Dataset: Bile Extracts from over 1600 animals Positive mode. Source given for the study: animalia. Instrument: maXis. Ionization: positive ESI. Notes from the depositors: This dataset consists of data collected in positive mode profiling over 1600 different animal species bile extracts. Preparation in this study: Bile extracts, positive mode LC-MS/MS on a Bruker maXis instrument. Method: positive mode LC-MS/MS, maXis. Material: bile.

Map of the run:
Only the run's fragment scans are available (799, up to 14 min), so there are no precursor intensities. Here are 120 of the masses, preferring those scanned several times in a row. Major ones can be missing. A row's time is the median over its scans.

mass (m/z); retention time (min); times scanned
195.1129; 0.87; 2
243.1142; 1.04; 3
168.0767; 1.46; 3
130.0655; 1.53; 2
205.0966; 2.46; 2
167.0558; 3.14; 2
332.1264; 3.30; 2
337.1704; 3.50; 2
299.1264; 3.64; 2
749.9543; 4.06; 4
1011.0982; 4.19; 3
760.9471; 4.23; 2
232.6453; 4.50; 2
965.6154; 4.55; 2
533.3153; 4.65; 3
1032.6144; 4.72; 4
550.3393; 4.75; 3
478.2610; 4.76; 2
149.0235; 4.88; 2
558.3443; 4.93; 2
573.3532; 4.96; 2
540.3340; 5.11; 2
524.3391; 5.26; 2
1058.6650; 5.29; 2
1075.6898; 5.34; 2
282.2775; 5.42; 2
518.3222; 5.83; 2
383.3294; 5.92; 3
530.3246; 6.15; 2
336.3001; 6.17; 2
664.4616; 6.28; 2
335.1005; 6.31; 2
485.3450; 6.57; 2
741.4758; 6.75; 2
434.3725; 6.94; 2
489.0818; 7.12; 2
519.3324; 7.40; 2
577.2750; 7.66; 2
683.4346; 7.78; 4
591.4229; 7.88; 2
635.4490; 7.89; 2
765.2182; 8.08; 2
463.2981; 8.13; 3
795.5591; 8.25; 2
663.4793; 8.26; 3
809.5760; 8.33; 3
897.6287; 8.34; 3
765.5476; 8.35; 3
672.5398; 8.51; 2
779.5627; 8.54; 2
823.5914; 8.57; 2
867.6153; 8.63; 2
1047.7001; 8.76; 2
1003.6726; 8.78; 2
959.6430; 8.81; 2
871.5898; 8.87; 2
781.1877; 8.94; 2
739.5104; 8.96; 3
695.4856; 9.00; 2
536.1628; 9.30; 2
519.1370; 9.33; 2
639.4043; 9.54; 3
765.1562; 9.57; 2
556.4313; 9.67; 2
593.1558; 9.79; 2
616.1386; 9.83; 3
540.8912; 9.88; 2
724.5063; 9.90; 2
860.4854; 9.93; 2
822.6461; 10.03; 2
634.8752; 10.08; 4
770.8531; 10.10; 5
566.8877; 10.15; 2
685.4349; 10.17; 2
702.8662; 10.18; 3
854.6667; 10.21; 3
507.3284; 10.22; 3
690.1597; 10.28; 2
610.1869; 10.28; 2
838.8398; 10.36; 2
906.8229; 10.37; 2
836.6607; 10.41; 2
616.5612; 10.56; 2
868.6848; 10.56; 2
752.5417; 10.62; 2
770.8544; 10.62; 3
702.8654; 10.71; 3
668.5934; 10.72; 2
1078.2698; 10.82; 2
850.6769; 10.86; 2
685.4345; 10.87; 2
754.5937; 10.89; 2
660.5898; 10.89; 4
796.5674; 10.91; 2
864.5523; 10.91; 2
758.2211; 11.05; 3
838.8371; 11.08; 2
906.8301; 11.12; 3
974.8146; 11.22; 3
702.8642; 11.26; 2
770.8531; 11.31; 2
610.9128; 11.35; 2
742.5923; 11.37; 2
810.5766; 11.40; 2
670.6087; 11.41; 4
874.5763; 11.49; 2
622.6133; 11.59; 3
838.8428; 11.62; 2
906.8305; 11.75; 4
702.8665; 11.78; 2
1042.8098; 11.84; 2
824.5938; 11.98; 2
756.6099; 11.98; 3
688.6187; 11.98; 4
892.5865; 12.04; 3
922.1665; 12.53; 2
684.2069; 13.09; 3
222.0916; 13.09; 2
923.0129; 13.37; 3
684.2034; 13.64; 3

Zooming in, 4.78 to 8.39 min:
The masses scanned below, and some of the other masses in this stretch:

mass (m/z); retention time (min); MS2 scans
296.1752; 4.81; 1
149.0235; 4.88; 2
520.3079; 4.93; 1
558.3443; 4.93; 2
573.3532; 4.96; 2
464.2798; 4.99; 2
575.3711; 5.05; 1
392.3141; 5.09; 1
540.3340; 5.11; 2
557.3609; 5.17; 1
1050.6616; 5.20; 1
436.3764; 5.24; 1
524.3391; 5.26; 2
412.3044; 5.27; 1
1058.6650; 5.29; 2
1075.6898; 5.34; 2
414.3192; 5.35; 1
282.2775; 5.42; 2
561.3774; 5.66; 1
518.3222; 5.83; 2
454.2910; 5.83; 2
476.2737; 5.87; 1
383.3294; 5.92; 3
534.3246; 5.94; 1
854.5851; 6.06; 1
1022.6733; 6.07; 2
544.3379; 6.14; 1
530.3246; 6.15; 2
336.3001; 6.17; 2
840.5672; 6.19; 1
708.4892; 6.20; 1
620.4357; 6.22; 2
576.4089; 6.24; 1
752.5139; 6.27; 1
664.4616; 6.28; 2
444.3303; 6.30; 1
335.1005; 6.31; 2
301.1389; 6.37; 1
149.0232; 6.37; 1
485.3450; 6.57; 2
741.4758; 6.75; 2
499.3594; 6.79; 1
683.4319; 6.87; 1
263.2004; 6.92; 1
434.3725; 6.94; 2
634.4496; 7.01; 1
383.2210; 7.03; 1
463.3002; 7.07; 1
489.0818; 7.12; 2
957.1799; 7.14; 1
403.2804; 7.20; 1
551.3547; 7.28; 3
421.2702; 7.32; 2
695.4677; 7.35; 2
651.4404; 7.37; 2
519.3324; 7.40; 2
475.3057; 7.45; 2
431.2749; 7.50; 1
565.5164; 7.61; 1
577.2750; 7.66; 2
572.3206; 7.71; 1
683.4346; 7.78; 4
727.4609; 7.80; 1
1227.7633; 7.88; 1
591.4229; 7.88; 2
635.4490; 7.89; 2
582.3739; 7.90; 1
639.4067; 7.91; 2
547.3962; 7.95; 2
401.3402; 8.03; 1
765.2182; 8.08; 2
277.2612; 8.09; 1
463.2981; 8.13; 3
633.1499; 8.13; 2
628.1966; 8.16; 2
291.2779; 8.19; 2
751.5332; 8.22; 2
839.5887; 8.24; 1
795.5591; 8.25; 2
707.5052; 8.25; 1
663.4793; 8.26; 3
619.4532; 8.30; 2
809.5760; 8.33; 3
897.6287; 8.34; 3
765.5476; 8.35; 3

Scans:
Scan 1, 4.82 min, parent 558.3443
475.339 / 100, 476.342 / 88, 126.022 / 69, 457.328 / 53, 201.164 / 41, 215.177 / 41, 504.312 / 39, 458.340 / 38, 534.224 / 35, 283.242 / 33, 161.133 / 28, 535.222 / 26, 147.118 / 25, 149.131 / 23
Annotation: Neutral losses: 3 H2O to 504.312. Peaks explained: 476.342 C25H50NO5S+, 475.339 C29H47O5+, 126.022 C2H8NO3S+. Ion formula probably C29H52NO7S+. Confidence 0.59. Likely class: Steroids and steroid derivatives.
Structure candidates for C29H51NO7S [M+H]+, most likely first: CC(CCCC(C)C1CCC2C3C(O)CC4CC(O)CCC4(C)C3CC(O)C12C)C(=O)NCCS(=O)(=O)O (0.10); not listed (0.90)

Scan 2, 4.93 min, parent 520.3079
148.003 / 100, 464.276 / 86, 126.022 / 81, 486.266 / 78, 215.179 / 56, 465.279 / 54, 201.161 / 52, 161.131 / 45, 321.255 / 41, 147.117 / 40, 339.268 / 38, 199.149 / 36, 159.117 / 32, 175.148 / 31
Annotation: C29H46NO5S+; most likely C29H49NO7S as [M+H-2H2O]+. No structure assigned. This scan alone may not settle the call. Confidence 0.70.
Structure candidates for C29H49NO7S [M+H-2H2O]+, most likely first: CC(C(=O)CCC(C)C1CCC2C3C(O)CC4CC(O)CCC4(C)C3CCC12C)C(=O)NCCS(=O)(=O)O (in silico) (0.11); not listed (0.89)

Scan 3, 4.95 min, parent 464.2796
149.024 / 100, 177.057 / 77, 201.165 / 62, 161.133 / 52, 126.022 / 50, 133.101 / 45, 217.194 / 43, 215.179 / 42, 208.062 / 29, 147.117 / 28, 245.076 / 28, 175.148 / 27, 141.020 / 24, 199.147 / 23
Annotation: Ion formula probably C26H42NO4S+. Confidence 0.65.

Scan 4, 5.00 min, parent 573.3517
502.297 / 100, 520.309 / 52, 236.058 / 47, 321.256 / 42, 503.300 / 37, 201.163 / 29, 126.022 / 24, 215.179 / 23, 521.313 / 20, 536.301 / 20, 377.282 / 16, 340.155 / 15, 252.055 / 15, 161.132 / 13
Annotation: Appears at about the same time as scan 2, and the two masses fit one molecule, C29H49NO7S, as [M+H-2H2O]+ there and [M+NH4]+ here. The ion is then C29H53N2O7S+.
Structure candidates for C29H49NO7S [M+NH4]+, most likely first: CC(C(=O)CCC(C)C1CCC2C3C(O)CC4CC(O)CCC4(C)C3CCC12C)C(=O)NCCS(=O)(=O)O (in silico) (0.15); not listed (0.85)

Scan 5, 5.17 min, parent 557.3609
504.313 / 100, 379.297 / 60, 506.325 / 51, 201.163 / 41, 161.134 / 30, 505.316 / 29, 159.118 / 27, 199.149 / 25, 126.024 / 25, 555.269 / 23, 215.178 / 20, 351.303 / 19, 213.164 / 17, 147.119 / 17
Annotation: Fragments with one fitting formula: 159.118 C12H15+.

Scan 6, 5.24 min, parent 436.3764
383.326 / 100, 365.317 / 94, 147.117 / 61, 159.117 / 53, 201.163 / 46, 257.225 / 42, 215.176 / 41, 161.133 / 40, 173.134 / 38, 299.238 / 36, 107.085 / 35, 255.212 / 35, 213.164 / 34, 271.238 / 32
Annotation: Assigned product ions: 201.163 C15H21+, 159.117 C12H15+, 147.117 C11H15+. The ion is C27H50NO3+.

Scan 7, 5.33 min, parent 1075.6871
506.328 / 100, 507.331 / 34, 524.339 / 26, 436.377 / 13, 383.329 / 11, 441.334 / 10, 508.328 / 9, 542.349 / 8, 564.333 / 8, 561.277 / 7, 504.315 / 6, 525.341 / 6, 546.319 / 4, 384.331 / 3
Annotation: A weak lead: LPC 18:1;O or its isomer PC O-18:1;O, C26H52NO8P, [2M+H]+. This ion alone may not settle the call. Confidence 0.51.

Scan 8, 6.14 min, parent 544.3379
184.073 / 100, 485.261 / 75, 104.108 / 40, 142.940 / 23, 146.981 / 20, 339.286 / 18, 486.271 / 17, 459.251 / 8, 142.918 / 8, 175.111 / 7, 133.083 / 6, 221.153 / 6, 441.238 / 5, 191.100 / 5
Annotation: Assigned ions: 485.261 C23H43NaO7P+, 146.981 C2H5NaO4P+, 104.108 C5H14NO+. Ion formula probably C26H52NNaO7P+. Confidence 0.61. Likely class: Glycerophospholipids.

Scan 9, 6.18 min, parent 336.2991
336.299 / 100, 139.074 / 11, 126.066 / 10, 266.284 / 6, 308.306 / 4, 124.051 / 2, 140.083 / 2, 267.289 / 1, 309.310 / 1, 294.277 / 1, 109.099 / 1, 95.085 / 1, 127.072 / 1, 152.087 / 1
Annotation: Neutral losses: CO to 308.306. C20H38N3O+; most likely C20H37N3O as [M+H]+. No structure assigned. Confidence 0.76.

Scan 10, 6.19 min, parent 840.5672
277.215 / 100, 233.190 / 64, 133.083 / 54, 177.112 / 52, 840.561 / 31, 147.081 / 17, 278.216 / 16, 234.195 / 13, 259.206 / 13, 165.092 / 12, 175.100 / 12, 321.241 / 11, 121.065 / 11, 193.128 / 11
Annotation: Fragments: 321.241 C20H33O3+, 277.215 C18H29O2+, 259.206 C18H27O+, 233.190 C16H25O+, 177.112 C8H17O4+, 147.081 C10H11O+. C42H82NO15+; most likely C42H78O15 as [M+NH4]+. No structure assigned. Confidence 0.87.
Structure candidates for C42H78O15 [M+NH4]+, most likely first: Triton X-100.14, CC(C)(C)CC(C)(C)c1ccc(OCCOCCOCCOCCOCCOCCOCCOCCOCCOCCOCCOCCOCCOCCO)cc1 (0.45); CCCCCCCCc1ccc(OCCOCCOCCOCCOCCOCCOCCOCCOCCOCCOCCOCCOCCOCCO)cc1 (0.15); not listed (0.40)

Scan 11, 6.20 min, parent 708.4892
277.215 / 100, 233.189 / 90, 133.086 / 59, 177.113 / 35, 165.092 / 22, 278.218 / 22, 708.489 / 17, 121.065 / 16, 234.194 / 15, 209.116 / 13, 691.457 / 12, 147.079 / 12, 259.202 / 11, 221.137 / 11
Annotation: C36H70NO12+; most likely C36H66O12 as [M+NH4]+. No structure assigned. Confidence 0.89.
Structure candidates for C36H66O12 [M+NH4]+, most likely first: Octoxynol-11, CC(C)(C)CC(C)(C)c1ccc(OCCOCCOCCOCCOCCOCCOCCOCCOCCOCCOCCO)cc1 (0.44); CCCCCCCCc1ccc(OCCOCCOCCOCCOCCOCCOCCOCCOCCOCCOCCO)cc1 (0.20); not listed (0.36)

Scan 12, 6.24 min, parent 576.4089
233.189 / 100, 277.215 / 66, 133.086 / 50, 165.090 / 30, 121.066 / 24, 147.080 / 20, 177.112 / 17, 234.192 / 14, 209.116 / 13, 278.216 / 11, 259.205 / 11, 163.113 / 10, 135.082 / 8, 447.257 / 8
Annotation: Peaks explained: 277.215 C18H29O2+, 233.189 C16H25O+, 177.112 C8H17O4+, 165.090 C10H13O2+, 147.080 C10H11O+, 133.086 C6H13O3+. Tentatively Anapoe-X-114, CC(C)(C)CC(C)(C)c1ccc(OCCOCCOCCOCCOCCOCCOCCOCCO)cc1 (C30H54O9, [M+NH4]+). Confidence 0.57.
Structure candidates for C30H54O9 [M+NH4]+, most likely first: Anapoe-X-114, CC(C)(C)CC(C)(C)c1ccc(OCCOCCOCCOCCOCCOCCOCCOCCO)cc1 (0.57); not listed (0.43)

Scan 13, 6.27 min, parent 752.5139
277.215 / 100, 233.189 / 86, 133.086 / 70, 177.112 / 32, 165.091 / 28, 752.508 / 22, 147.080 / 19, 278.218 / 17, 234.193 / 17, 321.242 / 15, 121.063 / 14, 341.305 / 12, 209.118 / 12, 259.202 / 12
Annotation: Tentatively CC(C)(C)CC(C)(C)c1ccc(OCCOCCOCCOCCOCCOCCOCCOCCOCCOCCOCCOCCO)cc1 or a related isomer (C38H70O13, [M+NH4]+). Confidence 0.51.
Structure candidates for C38H70O13 [M+NH4]+, most likely first: CC(C)(C)CC(C)(C)c1ccc(OCCOCCOCCOCCOCCOCCOCCOCCOCCOCCOCCOCCO)cc1 (0.42); CCCCCCCCc1ccc(OCCOCCOCCOCCOCCOCCOCCOCCOCCOCCOCCOCCO)cc1 (0.17); not listed (0.41)

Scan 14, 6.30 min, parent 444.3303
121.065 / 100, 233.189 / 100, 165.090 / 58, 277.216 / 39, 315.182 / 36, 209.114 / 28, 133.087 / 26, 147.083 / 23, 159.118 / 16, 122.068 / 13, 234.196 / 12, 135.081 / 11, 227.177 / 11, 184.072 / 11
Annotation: Fragments: 233.189 C16H25O+, 165.090 C10H13O2+, 159.118 C12H15+, 121.065 C8H9O+. Ion formula probably C24H46NO6+. Confidence 0.57.

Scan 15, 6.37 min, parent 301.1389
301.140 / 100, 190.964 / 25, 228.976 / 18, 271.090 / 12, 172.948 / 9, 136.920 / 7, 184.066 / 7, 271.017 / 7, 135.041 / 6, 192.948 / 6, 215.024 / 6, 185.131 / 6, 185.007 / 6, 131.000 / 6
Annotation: Ion formula probably C16H22NaO4+. This scan alone may not settle the call.

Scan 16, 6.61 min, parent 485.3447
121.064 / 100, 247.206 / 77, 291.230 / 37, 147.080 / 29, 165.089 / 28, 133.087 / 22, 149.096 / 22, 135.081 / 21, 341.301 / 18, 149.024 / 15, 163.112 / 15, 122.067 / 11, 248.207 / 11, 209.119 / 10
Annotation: Fragment formulas: 247.206 C17H27O+, 121.064 C8H9O+. Tentatively CCCCCCCCCc1ccc(OCCOCCOCCOCCOCCOCCO)cc1 or a related isomer (C27H48O7, [M+H]+). Confidence 0.52. Likely class: Phenol ethers.
Structure candidates for C27H48O7 [M+H]+, most likely first: CCCCCCCCCc1ccc(OCCOCCOCCOCCOCCOCCO)cc1 (0.44); CCCCCCC(C)(C)c1ccc(OCCOCCOCCOCCOCCOCCO)cc1 (0.11); CCCCCCCCCc1ccccc1OCCOCCOCCOCCOCCOCCO (0.09); CCC(C)CCC(CC)c1ccc(OCCOCCOCCOCCOCCOCCO)cc1 (0.05); not listed (0.31)

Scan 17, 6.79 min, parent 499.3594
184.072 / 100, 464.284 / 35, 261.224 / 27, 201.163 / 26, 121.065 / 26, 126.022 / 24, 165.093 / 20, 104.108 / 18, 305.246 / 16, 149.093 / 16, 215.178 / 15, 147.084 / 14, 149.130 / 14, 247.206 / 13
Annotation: Fragments with one fitting formula: 121.065 C8H9O+, 104.108 C5H14NO+. Commonly read as 104.108 (choline), though other structures fit.

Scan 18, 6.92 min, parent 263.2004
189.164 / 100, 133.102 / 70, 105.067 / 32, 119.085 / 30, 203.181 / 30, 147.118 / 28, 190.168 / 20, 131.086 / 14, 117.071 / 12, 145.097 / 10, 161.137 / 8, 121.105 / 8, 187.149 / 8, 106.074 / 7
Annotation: Neutral losses: C2H4O2 to 203.181. The ion is C17H27O2+.

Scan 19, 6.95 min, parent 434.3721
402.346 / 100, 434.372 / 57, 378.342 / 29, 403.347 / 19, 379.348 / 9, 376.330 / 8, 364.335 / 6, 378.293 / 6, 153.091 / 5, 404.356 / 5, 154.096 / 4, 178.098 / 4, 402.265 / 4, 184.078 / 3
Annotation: Neutral losses: CH4O to 402.346. Ranked ion formulas (unconfirmed): C26H48N3O2+, score 0.12.

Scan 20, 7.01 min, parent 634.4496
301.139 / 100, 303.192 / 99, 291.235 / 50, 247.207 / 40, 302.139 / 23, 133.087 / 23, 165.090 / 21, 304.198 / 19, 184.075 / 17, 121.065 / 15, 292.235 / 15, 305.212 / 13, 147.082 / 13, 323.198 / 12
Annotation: Ion formula probably C33H64NO10+.

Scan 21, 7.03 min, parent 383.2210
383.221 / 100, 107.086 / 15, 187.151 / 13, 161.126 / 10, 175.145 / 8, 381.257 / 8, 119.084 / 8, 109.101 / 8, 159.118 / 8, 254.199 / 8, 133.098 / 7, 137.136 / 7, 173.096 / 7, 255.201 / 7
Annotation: Ion formula probably C24H31O4+.

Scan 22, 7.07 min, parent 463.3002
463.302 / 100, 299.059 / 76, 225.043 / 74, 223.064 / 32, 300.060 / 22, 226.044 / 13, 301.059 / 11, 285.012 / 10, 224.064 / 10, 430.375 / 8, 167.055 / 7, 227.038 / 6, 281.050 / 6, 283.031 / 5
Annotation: Likely siloxane background ion. Confidence 0.95.

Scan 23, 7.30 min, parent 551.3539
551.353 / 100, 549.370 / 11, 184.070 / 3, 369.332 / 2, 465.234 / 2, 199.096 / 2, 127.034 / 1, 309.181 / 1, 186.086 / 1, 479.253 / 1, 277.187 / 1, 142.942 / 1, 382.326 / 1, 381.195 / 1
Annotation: Not annotated.

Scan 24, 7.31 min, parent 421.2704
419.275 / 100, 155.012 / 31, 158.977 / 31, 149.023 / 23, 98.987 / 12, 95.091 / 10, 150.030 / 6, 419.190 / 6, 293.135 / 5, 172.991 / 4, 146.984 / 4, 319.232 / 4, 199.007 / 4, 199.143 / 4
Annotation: Ion formula probably C21H42O6P+. This scan alone may not settle the call. Some main peaks are unassigned, so the spectrum may be mixed.

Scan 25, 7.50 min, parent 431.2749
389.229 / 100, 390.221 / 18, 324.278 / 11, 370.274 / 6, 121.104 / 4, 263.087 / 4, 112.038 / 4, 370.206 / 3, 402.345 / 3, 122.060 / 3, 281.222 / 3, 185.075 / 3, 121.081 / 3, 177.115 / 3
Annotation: Neutral losses: C3H6 to 389.229. Ion formula probably C24H40NaO5+. Confidence 0.69.

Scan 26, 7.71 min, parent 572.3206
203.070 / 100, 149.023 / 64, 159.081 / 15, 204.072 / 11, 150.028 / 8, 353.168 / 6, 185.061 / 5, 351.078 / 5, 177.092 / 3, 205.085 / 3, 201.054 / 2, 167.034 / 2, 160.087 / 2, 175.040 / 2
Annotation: C32H46NO8+; most likely C32H42O8 as [M+NH4]+. No structure assigned. This ion alone may not settle the call. Confidence 0.85.

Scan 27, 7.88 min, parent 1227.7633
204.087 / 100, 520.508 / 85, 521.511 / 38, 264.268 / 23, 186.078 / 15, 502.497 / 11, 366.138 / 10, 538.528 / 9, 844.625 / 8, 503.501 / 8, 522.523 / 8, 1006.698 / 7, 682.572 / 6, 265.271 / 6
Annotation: Tentatively CCCCCCCCCCCCCC=CC(O)C(COC1OC(CO)C(OC2OC(COC3OC(CO)C(O)C(O)C3NC(C)=O)C(O)C(OC3OC(CO)C(O)C(O)C3O)C2O)C(O)C1O)NC(=O)CCCCCCCCCCCCCCC or a related isomer (C60H110N2O23, [M+H]+). Confidence 0.52. Likely class: Sphingolipids.

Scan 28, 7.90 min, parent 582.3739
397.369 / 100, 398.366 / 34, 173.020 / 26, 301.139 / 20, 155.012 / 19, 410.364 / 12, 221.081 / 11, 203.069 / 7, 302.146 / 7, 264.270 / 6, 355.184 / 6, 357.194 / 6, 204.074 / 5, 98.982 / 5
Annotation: Likely the lipid LPS 22:0 (C28H56NO9P, [M+H]+). Confidence 0.78.

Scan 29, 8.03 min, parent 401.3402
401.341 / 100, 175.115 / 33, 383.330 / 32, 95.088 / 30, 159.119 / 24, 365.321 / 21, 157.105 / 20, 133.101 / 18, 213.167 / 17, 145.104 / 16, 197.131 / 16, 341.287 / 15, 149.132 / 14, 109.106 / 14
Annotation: Neutral losses: H2O to 383.330, 2 H2O to 365.321. The ion is C27H45O2+.

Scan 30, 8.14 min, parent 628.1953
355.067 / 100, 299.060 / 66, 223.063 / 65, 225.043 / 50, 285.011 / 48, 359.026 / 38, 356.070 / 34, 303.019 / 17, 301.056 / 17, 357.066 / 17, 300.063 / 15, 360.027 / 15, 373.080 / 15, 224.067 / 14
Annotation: Likely siloxane background ion. Confidence 0.95.

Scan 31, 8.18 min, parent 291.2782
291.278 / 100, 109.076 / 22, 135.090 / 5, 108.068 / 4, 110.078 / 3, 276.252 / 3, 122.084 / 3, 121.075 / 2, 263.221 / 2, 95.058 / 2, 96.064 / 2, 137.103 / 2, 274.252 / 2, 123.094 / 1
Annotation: The ion is C19H35N2+. This scan alone may not settle the call. Confidence 0.96.

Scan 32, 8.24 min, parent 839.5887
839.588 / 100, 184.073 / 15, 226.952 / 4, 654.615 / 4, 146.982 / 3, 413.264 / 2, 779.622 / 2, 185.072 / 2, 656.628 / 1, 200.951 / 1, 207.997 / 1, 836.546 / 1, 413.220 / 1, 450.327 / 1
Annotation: C46H84N2O9P+; most likely C46H80NO9P as [M+NH4]+. No structure assigned. Confidence 0.76.

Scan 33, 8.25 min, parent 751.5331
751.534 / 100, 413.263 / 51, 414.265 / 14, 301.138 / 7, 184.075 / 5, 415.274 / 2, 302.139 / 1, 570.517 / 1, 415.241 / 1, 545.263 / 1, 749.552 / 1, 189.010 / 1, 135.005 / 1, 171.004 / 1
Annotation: Ion formula probably C42H76N2O7P+. This scan alone may not settle the call.

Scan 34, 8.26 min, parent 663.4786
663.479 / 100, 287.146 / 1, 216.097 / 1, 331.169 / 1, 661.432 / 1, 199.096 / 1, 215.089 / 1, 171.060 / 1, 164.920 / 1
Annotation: Ion formula probably C37H68NaO8+. This scan alone may not settle the call. Confidence 0.73.

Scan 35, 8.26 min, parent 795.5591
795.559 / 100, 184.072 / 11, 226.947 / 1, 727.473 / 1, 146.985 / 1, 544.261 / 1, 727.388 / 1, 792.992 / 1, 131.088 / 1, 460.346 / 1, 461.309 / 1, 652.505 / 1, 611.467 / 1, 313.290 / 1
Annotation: Ion formula probably C44H80N2O8P+. Confidence 0.56.

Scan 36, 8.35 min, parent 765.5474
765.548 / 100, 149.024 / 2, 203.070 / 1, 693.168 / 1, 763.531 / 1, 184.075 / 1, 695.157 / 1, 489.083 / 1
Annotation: A weak lead: SM 38:6;O3, C43H77N2O7P, [M+H]+. This scan alone may not settle the call. Confidence 0.70.

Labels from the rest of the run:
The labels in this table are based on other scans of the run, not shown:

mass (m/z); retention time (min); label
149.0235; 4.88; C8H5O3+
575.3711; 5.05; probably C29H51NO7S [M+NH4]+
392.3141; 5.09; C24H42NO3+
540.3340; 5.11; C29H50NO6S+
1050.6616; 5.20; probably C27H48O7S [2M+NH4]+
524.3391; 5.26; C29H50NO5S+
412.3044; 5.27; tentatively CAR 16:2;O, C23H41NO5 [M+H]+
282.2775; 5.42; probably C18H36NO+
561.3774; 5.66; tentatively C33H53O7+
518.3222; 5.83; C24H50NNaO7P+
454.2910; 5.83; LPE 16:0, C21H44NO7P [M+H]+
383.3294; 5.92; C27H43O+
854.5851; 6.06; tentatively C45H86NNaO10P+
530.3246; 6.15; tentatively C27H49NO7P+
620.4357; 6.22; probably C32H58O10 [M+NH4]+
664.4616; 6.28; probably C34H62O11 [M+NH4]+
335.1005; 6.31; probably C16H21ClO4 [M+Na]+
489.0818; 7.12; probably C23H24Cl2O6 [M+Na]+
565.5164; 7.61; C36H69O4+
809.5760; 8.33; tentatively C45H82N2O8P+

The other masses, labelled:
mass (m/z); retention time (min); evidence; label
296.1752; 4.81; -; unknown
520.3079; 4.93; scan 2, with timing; probably [M+H-2H2O]+ of the molecule that gives 573.3532 (C29H49NO7S)
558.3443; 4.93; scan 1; tentatively C29H52NO7S+
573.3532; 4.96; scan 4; probably C29H49NO7S [M+NH4]+
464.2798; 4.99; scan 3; tentatively C26H42NO4S+
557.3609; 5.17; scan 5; unknown
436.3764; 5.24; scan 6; probably C27H50NO3+
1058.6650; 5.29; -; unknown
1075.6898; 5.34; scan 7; tentatively LPC 18:1;O or its isomer PC O-18:1;O, C26H52NO8P [2M+H]+
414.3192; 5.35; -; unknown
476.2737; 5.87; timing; probably [M+Na]+ of the molecule that gives 454.2910 (LPE 16:0)
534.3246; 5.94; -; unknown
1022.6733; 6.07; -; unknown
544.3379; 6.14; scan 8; tentatively C26H52NNaO7P+
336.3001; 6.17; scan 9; probably C20H37N3O [M+H]+
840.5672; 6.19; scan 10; probably C42H78O15 [M+NH4]+
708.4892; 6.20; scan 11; probably C36H66O12 [M+NH4]+
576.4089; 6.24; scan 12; tentatively Anapoe-X-114, C30H54O9 [M+NH4]+, usually a lab contaminant
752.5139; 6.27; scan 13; tentatively CC(C)(C)CC(C)(C)c1ccc(OCCOCCOCCOCCOCCOCCOCCOCCOCCOCCOCCOCCO)cc1 or an isomer, C38H70O13 [M+NH4]+, usually a lab contaminant
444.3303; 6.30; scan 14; tentatively C24H46NO6+
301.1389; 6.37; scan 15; tentatively C16H22NaO4+
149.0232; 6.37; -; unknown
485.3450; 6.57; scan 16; tentatively CCCCCCCCCc1ccc(OCCOCCOCCOCCOCCOCCO)cc1 or an isomer, C27H48O7 [M+H]+, usually a lab contaminant
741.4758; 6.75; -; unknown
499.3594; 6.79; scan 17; unknown
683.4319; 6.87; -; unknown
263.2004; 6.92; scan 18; probably C17H27O2+
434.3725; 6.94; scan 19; unknown
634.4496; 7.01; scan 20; tentatively C33H64NO10+
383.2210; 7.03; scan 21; tentatively C24H31O4+
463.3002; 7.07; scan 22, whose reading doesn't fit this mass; unknown
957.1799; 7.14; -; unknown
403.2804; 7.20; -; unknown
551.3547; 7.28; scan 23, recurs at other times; unknown (perhaps background, or a peak's tail)
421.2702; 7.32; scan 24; tentatively C21H42O6P+ (the spectrum may be mixed)
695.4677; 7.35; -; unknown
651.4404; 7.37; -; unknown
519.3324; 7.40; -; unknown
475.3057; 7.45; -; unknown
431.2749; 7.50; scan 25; tentatively C24H40NaO5+
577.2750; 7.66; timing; probably [M+Na]+ of the molecule that gives 572.3206 (C32H42O8)
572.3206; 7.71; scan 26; probably C32H42O8 [M+NH4]+
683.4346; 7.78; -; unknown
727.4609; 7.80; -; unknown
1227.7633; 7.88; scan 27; tentatively CCCCCCCCCCCCCC=CC(O)C(COC1OC(CO)C(OC2OC(COC3OC(CO)C(O)C(O)C3NC(C)=O)C(O)C(OC3OC(CO)C(O)C(O)C3O)C2O)C(O)C1O)NC(=O)CCCCCCCCCCCCCCC or an isomer, C60H110N2O23 [M+H]+
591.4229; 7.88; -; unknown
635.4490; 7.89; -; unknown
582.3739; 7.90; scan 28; likely LPS 22:0, C28H56NO9P [M+H]+
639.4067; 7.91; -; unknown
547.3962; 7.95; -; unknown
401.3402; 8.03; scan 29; probably C27H45O2+
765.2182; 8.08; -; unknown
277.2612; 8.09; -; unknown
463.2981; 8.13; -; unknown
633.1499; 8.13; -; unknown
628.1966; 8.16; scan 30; probably a siloxane background ion
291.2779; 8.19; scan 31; probably C19H35N2+
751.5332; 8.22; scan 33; tentatively C42H76N2O7P+
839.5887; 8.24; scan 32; probably C46H80NO9P [M+NH4]+
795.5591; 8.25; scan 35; tentatively C44H80N2O8P+
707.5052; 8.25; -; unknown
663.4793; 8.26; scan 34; tentatively C37H68NaO8+
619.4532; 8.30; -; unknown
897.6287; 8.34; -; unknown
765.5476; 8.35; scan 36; tentatively SM 38:6;O3, C43H77N2O7P [M+H]+

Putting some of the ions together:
- At 4.96 min, 2 masses probably come from one molecule, C29H49NO7S: 573.3532 [M+NH4]+ and 520.3079 [M+H-2H2O]+.
- At 5.83 min, 2 masses probably come from one molecule, LPE 16:0 (C21H44NO7P): 454.2910 [M+H]+ and 476.2737 [M+Na]+.
- At 7.71 min, 2 masses probably come from one molecule, C32H42O8: 572.3206 [M+NH4]+ and 577.2750 [M+Na]+.